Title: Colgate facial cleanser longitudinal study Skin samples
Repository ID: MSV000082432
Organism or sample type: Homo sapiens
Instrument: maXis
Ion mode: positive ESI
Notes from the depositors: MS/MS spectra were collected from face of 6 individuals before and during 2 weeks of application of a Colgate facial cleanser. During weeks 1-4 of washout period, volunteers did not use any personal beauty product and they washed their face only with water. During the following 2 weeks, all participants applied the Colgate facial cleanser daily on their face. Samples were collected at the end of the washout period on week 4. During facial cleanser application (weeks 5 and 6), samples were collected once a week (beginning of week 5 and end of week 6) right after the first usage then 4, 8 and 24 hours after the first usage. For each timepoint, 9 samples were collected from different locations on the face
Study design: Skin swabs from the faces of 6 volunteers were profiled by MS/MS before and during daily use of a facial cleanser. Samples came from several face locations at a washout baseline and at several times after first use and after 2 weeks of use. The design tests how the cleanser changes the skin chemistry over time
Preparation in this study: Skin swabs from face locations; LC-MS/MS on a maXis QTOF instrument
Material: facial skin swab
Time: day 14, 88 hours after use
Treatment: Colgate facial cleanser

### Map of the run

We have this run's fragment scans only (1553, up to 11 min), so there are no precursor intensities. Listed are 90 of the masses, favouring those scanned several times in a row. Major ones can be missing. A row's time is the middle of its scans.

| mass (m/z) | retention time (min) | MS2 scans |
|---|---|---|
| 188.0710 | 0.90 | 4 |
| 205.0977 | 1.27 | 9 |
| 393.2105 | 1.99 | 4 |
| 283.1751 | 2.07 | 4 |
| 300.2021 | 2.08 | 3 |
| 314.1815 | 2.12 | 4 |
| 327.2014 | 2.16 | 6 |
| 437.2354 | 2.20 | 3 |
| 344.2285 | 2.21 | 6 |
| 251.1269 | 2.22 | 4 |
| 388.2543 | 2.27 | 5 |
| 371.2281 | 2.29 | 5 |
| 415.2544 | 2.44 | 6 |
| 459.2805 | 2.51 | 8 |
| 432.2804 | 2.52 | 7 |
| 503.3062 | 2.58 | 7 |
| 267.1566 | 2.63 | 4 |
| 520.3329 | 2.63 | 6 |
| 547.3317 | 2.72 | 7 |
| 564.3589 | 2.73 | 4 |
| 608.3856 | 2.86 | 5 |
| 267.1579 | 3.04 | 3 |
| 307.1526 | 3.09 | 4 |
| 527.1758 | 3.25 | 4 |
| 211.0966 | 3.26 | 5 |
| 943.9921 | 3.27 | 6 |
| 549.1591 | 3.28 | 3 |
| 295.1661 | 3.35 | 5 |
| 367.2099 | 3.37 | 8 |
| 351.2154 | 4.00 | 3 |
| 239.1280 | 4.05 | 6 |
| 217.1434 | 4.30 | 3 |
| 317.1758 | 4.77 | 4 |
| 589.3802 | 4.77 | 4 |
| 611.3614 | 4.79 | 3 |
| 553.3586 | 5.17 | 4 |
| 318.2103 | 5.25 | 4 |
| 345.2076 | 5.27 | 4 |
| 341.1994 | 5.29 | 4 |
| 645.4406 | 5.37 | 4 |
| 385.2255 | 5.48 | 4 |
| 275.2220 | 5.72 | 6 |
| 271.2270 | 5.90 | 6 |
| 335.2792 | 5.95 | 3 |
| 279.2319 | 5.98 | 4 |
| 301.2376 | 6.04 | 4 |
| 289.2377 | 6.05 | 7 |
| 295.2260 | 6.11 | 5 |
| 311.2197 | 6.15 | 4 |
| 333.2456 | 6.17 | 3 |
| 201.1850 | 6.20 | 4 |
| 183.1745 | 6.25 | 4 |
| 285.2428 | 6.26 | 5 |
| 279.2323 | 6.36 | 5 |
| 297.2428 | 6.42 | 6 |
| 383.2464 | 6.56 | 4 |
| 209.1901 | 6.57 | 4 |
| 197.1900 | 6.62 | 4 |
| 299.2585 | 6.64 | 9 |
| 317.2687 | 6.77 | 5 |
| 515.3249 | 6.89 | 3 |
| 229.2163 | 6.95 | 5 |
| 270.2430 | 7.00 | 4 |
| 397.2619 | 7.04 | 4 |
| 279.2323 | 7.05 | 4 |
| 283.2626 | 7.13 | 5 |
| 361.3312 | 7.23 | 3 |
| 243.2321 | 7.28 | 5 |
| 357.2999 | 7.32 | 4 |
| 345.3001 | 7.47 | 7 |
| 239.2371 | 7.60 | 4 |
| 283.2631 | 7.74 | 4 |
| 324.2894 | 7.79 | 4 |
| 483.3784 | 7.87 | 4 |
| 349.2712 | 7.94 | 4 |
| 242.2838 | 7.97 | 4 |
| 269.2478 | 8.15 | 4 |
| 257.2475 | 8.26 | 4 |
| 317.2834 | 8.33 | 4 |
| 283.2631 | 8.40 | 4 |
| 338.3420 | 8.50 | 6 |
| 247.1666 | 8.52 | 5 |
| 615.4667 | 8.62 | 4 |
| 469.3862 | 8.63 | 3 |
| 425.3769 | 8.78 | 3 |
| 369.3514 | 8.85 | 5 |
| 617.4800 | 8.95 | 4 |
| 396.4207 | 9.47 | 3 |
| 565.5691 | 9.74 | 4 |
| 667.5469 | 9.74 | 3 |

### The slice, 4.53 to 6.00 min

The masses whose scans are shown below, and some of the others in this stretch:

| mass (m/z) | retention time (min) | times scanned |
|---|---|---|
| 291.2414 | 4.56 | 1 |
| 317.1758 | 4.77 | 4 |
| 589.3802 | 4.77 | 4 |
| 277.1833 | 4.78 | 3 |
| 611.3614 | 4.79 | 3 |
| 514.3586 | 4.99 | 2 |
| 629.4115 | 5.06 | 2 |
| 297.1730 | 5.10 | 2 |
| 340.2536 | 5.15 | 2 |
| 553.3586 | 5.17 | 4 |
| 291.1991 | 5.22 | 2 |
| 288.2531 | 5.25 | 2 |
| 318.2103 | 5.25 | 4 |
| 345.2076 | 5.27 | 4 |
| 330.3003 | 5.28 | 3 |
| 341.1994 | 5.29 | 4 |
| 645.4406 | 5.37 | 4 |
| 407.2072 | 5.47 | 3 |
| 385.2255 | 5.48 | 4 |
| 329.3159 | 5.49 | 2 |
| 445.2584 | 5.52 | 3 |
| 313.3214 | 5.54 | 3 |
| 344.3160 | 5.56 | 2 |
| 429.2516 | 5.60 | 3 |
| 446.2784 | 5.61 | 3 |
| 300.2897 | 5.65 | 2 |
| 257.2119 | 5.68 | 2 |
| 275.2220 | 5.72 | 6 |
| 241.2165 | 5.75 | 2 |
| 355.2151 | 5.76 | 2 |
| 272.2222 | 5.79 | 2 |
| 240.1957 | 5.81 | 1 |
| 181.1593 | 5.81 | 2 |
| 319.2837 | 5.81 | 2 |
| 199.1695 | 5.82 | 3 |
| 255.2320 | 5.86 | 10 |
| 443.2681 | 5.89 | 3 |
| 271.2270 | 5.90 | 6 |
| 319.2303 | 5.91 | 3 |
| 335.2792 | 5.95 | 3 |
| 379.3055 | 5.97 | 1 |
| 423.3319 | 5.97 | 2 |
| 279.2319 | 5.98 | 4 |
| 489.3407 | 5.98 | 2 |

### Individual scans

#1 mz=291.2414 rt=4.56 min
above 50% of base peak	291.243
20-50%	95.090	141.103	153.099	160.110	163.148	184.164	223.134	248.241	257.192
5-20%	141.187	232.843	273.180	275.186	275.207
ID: Small ions: 163.148 C12H19+, 141.103 C7H13N2O+.

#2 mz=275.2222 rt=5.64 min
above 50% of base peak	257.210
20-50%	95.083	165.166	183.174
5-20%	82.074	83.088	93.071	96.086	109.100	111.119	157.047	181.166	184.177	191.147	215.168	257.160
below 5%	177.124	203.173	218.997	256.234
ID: A weak lead: MG 12:0, C15H30O4, [M+H]+. This scan alone may not settle the call.
Peaks:
  93.071 C7H9+
  183.174 C12H23O+ (C3H8O3 lost)
  257.210 C15H29O3+ (H2O lost)

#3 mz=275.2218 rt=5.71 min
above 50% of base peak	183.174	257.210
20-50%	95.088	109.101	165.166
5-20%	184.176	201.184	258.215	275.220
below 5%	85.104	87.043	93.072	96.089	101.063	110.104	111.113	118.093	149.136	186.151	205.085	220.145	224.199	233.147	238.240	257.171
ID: [M+H]+ of MG 12:0, C15H30O4. This scan alone may not settle the call.
Peaks:
  109.101 C8H13+
  183.174 C12H23O+ (C3H8O3 lost)
  201.184 C12H25O2+ (C3H6O2 lost)
  257.210 C15H29O3+ (H2O lost)
  275.220 C15H31O4+ precursor

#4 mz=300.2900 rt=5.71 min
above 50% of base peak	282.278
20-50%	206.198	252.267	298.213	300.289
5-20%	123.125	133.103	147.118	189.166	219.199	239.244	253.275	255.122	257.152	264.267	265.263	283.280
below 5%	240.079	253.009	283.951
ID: Ion C18H38NO2+, likely [M+H]+ of C18H37NO2; structure open.
Peaks:
  147.118 C11H15+
  252.267 C17H34N+ (CH4O2 lost)
  264.267 C18H34N+ (2 H2O lost)
  282.278 C18H36NO+ (H2O lost)
  300.289 C18H38NO2+ precursor

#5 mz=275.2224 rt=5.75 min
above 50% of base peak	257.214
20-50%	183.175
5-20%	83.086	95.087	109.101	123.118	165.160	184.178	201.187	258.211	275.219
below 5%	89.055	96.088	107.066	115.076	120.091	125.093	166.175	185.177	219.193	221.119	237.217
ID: Composition C15H31O4+; not identified further. This scan alone may not settle the call.

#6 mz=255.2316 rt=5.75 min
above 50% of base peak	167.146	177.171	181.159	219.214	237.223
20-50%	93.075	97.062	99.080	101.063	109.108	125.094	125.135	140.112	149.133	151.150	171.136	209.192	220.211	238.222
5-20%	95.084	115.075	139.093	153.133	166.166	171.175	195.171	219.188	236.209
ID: Small ions: 171.175 C11H23O+.

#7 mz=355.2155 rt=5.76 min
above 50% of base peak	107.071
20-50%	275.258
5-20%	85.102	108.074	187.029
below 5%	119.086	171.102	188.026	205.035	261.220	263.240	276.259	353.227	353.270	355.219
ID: [M+H]+ of C16H34O6S; probably 2-(2-dodecoxyethoxy)ethyl hydrogen sulfate, CCCCCCCCCCCCOCCOCCOS(=O)(=O)O or a near isomer. Class: Organic sulfuric acids and derivatives.
Peaks:
  85.102 C6H13+
  107.071 C4H11O3+
  275.258 C16H35O3+ (SO3 lost)

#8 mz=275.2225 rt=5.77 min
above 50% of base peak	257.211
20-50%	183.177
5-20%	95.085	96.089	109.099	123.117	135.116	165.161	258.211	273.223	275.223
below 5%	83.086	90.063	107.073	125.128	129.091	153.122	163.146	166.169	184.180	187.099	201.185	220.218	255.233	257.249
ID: [M+H]+ of MG 12:0, C15H30O4. This scan alone may not settle the call.
Peaks:
  83.086 C6H11+
  95.085 C7H11+
  123.117 C9H15+
  129.091 C7H13O2+
  135.116 C10H15+
  257.211 C15H29O3+ (H2O lost)
  275.223 C15H31O4+ precursor

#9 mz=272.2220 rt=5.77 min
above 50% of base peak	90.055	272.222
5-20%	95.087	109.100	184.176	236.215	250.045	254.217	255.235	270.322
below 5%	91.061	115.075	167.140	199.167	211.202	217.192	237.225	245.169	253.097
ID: Tentatively N-Dodecanoyl-N-methylglycine, CCCCCCCCCCCC(=O)N(C)CC(=O)O or a related isomer (C15H29NO3, [M+H]+). Class: Carboxylic acids and derivatives. This scan alone may not settle the call.
Peaks:
  90.055 C3H8NO2+
  109.100 C8H13+
  115.075 C6H11O2+
  199.167 C12H23O2+ (C3H7NO lost)
  272.222 C15H30NO3+ precursor
Candidates for C15H29NO3 [M+H]+, with the chance of each:
  N-Dodecanoyl-N-methylglycine, CCCCCCCCCCCC(=O)N(C)CC(=O)O: 0.47
  other: 0.53

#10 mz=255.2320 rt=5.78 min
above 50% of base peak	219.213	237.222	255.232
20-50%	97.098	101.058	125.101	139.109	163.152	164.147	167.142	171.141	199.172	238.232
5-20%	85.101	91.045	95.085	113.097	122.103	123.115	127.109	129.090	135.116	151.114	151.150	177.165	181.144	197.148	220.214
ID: Composition C16H31O2+; not identified further. Much of the strong signal is not assigned to this ion.

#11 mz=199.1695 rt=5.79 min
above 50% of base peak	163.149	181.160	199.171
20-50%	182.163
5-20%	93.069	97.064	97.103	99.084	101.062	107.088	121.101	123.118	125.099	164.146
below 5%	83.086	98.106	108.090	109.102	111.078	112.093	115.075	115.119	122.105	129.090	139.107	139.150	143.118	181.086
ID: Ranked ion formulas (unconfirmed): C12H23O2+, score 0.93. The first would be C12H22O2 as [M+H]+. Assuming C12H23O2+: fragments: 181.160 C12H21O+, 163.149 C12H19+, 121.101 C9H13+, 97.064 C6H9O+, 93.069 C7H9+, 83.086 C6H11+. Precursor loses H2O to 181.160, 2 H2O to 163.149.

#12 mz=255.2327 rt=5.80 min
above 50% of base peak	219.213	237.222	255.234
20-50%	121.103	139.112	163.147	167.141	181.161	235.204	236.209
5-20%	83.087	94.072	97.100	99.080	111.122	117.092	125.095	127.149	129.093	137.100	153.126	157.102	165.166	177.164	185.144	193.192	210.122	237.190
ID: Precursor loses H2O to 237.222, 2 H2O to 219.213. Small ions: 127.149 C9H19+, 117.092 C6H13O2+.

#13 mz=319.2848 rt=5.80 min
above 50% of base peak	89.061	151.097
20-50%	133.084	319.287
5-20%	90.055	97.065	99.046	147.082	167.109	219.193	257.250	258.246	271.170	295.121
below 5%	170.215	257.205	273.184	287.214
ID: Ion C18H39O4+, likely [M+H]+ of C18H38O4; structure open. Class: Organooxygen compounds. This scan alone may not settle the call.
Peaks:
  97.065 C6H9O+
  151.097 C6H15O4+
  319.287 C18H39O4+ precursor

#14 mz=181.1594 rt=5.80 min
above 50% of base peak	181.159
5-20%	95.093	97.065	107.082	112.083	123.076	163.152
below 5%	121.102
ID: Tentative composition C12H21O+.

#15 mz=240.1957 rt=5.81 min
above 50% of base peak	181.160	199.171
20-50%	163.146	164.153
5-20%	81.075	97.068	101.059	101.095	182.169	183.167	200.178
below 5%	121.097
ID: Tentative composition C14H26NO2+. Much of the strong signal is not assigned to this ion.

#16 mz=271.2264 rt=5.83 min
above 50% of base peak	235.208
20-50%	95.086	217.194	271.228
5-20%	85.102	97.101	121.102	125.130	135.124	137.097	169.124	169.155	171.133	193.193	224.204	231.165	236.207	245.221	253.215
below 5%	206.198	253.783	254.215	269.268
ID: Ion C16H31O3+, likely [M+H]+ of C16H30O3; structure open.

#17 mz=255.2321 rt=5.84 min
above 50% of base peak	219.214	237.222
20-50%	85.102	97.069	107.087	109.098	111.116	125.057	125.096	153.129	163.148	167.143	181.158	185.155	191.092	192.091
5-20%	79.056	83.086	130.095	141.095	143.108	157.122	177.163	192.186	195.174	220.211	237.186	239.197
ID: Precursor loses H2O to 237.222. Small ions: 143.108 C8H15O2+, 111.116 C8H15+, 85.102 C6H13+, 83.086 C6H11+.

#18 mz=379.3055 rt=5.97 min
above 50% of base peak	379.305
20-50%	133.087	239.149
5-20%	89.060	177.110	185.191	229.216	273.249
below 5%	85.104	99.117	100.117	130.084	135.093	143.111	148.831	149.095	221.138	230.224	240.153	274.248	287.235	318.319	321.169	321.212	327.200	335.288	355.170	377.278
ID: Ion C20H43O6+, likely [M+H]+ of C20H42O6; structure open. Class: Organooxygen compounds.
Peaks:
  89.060 C4H9O2+
  99.117 C7H15+
  133.087 C6H13O3+
  149.095 C10H13O+
  185.191 C12H25O+
  221.138 C10H21O5+
  229.216 C14H29O2+
  239.149 C10H23O6+
  379.305 C20H43O6+ precursor
Candidates for C20H42O6 [M+H]+, with the chance of each:
  2-[2-[2-[2-(2-decoxyethoxy)ethoxy]ethoxy]ethoxy]ethanol, CCCCCCCCCCOCCOCCOCCOCCOCCO: 0.52
  CCCCCCC(C)CCOCCOCCOCCOCCOCCO: 0.04
  other: 0.44

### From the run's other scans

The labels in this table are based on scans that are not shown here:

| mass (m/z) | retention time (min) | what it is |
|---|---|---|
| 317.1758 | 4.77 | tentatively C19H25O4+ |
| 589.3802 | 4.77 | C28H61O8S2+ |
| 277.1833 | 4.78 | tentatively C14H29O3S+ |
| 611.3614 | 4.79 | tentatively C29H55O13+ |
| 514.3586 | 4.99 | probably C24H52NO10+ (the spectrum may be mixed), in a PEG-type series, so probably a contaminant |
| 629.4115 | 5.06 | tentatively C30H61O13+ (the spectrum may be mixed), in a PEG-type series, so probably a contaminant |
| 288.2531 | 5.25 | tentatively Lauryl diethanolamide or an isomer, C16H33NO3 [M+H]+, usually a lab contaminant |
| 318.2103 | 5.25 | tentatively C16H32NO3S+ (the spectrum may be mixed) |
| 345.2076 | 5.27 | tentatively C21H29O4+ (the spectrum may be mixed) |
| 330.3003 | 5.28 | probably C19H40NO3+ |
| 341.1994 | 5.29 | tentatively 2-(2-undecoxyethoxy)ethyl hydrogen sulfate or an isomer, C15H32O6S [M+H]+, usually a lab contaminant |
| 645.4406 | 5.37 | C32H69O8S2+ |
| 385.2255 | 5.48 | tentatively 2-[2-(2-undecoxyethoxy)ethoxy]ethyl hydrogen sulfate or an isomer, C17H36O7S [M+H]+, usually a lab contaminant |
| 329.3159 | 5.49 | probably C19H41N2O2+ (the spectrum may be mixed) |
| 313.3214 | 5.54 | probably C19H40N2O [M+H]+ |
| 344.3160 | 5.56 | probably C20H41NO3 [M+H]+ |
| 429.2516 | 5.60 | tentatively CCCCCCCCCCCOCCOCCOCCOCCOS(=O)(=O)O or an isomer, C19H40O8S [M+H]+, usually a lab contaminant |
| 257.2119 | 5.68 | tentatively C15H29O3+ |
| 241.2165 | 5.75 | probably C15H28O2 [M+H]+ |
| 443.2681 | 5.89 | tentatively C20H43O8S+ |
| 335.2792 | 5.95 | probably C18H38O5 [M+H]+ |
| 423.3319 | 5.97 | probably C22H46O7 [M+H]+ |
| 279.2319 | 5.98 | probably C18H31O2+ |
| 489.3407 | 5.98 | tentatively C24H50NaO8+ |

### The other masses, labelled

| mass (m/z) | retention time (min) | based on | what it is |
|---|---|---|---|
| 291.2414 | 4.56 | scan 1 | unknown |
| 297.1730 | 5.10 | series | likely an ethoxylated polymer, in a series 44.026 Da apart in neutral mass |
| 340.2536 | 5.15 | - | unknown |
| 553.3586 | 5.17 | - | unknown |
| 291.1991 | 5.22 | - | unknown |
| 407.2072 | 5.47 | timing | probably [M+Na]+ of the molecule that gives 385.2255 (C17H36O7S), usually a lab contaminant |
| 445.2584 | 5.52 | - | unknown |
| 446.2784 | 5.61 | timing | probably [M+NH4]+ of the molecule that gives 429.2516 (tentatively CCCCCCCCCCCOCCOCCOCCOCCOS(=O)(=O)O or an isomer), usually a lab contaminant |
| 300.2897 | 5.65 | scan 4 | probably C18H37NO2 [M+H]+ |
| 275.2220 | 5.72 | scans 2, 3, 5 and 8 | likely MG 12:0, C15H30O4 [M+H]+ |
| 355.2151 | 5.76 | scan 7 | likely 2-(2-dodecoxyethoxy)ethyl hydrogen sulfate or an isomer, C16H34O6S [M+H]+, usually a lab contaminant |
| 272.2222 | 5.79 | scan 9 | tentatively N-Dodecanoyl-N-methylglycine or an isomer, C15H29NO3 [M+H]+, usually a lab contaminant |
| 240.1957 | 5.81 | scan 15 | tentatively C14H26NO2+ (the spectrum may be mixed) |
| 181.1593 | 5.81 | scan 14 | tentatively C12H21O+ |
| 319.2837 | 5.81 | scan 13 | probably C18H38O4 [M+H]+ |
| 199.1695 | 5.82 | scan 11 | unknown |
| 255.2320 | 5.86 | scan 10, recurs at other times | probably C16H31O2+ (the spectrum may be mixed) (perhaps background, or a peak's tail) |
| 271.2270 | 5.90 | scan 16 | probably C16H30O3 [M+H]+ |
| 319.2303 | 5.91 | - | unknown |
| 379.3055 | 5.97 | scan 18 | probably C20H42O6 [M+H]+ |

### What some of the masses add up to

- At 5.48 min, 2 masses probably come from one molecule, tentatively 2-[2-(2-undecoxyethoxy)ethoxy]ethyl hydrogen sulfate or an isomer (C17H36O7S), usually a lab contaminant: 385.2255 [M+H]+ and 407.2072 [M+Na]+.
- At 5.60 min, 2 masses probably come from one molecule, tentatively CCCCCCCCCCCOCCOCCOCCOCCOS(=O)(=O)O or an isomer (C19H40O8S), usually a lab contaminant: 429.2516 [M+H]+ and 446.2784 [M+NH4]+.